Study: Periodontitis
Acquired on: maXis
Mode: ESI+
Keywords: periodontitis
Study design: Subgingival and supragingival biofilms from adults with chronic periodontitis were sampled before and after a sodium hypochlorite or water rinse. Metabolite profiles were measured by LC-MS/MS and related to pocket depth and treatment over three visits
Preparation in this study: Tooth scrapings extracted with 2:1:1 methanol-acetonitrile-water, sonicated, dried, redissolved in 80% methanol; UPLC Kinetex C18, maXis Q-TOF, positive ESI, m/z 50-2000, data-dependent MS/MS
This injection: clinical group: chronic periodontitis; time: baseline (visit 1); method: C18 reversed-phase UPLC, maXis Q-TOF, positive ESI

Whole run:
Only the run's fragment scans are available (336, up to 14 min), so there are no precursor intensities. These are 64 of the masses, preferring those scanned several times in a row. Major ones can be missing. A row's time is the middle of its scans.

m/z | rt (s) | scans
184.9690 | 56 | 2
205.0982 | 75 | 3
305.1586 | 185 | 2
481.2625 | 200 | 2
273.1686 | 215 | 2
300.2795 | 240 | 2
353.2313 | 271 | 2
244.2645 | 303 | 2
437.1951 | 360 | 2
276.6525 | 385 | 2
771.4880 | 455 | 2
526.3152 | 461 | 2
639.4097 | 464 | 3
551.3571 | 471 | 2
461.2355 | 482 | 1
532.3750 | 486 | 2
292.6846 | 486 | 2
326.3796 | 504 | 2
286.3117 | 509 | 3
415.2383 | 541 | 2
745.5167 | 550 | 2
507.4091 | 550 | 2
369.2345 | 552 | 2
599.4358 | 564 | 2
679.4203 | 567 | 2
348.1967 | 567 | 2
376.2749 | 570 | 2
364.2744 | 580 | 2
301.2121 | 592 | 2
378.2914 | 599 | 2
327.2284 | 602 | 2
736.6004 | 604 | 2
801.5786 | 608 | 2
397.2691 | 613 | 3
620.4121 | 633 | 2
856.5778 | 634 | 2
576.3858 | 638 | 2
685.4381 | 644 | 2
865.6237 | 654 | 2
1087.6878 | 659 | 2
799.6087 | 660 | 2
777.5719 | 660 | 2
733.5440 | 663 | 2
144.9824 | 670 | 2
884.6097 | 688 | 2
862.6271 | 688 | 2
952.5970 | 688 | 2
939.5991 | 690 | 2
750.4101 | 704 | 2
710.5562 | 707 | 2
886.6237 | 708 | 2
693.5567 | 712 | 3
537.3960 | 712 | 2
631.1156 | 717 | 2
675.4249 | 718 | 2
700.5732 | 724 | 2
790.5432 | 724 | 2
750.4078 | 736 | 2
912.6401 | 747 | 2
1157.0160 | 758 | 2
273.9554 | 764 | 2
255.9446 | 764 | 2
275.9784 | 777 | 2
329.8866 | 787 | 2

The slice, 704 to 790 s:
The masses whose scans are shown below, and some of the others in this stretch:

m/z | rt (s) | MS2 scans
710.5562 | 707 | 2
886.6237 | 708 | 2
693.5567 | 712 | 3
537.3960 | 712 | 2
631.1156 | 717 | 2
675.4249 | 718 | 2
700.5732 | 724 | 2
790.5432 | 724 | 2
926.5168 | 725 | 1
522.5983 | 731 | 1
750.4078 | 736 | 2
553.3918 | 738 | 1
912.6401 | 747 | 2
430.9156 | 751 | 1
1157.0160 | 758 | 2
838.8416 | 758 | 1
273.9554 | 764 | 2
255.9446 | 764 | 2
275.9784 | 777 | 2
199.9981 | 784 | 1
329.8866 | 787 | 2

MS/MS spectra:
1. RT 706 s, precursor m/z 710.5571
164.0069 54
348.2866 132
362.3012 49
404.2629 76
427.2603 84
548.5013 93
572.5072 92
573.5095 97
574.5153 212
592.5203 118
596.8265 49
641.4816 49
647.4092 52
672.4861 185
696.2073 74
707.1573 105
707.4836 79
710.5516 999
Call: Probably HexCer 33:0;O2, C39H77NO8, as [M+Na]+. Another ion of the same compound would help confirm this.
Fragment ions: m/z 710.5516 C39H77NNaO8+ (precursor); m/z 592.5203 C33H70NO7+; m/z 573.5095 C34H69O6+; m/z 548.5013 C33H67NNaO3+; m/z 362.3012 C21H41NNaO2+

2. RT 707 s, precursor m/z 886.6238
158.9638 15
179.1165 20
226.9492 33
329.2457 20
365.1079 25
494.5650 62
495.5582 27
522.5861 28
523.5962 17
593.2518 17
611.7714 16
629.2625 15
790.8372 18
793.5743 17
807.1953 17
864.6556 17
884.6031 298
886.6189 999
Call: Best ion formula, uncertain: C46H89NNaO13+.

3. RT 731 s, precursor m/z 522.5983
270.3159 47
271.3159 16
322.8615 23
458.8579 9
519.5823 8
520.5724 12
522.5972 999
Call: Best ion formula, uncertain: C36H76N+.

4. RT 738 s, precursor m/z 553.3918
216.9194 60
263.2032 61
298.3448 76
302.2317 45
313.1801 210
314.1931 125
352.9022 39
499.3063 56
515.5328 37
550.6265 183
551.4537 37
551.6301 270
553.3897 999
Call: Best ion formula, uncertain: C30H58NaO5S+.

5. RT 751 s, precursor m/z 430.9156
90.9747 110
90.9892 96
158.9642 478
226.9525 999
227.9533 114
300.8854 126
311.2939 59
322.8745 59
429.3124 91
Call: Likely salt cluster ion.

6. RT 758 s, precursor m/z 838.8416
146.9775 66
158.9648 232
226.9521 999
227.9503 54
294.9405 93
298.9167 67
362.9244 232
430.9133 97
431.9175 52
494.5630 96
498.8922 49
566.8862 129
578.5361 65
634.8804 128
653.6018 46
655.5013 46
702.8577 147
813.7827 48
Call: Likely salt cluster ion. A better scan would help confirm this.

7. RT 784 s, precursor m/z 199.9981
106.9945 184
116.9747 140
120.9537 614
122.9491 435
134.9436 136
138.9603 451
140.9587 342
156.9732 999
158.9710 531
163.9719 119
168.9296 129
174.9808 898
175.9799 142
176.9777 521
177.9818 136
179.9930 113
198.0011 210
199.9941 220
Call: Mass differences fit HF to 179.9930.

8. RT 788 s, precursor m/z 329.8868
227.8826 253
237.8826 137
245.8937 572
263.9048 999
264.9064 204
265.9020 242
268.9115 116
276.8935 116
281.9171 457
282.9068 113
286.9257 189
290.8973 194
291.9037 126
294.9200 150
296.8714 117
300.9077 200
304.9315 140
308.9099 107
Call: Likely inorganic or metal-containing ion. A better scan would help confirm this.

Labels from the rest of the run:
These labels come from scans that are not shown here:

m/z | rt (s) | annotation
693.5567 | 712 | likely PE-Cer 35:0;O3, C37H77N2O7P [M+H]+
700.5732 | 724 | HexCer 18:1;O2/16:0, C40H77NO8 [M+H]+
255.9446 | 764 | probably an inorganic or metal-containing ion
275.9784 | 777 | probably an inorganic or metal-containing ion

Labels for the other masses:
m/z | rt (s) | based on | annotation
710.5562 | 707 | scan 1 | likely HexCer 33:0;O2, C39H77NO8 [M+Na]+
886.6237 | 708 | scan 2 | tentatively C46H89NNaO13+
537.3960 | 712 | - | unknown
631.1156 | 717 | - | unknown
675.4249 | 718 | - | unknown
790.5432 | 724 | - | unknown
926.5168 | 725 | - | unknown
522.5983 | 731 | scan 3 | tentatively C36H76N+
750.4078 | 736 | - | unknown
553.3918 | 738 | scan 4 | tentatively C30H58NaO5S+
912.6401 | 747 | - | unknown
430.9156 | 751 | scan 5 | probably a salt cluster ion
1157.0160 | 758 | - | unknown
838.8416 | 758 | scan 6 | probably a salt cluster ion
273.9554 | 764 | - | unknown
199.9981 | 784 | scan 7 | unknown
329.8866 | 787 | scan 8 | probably an inorganic or metal-containing ion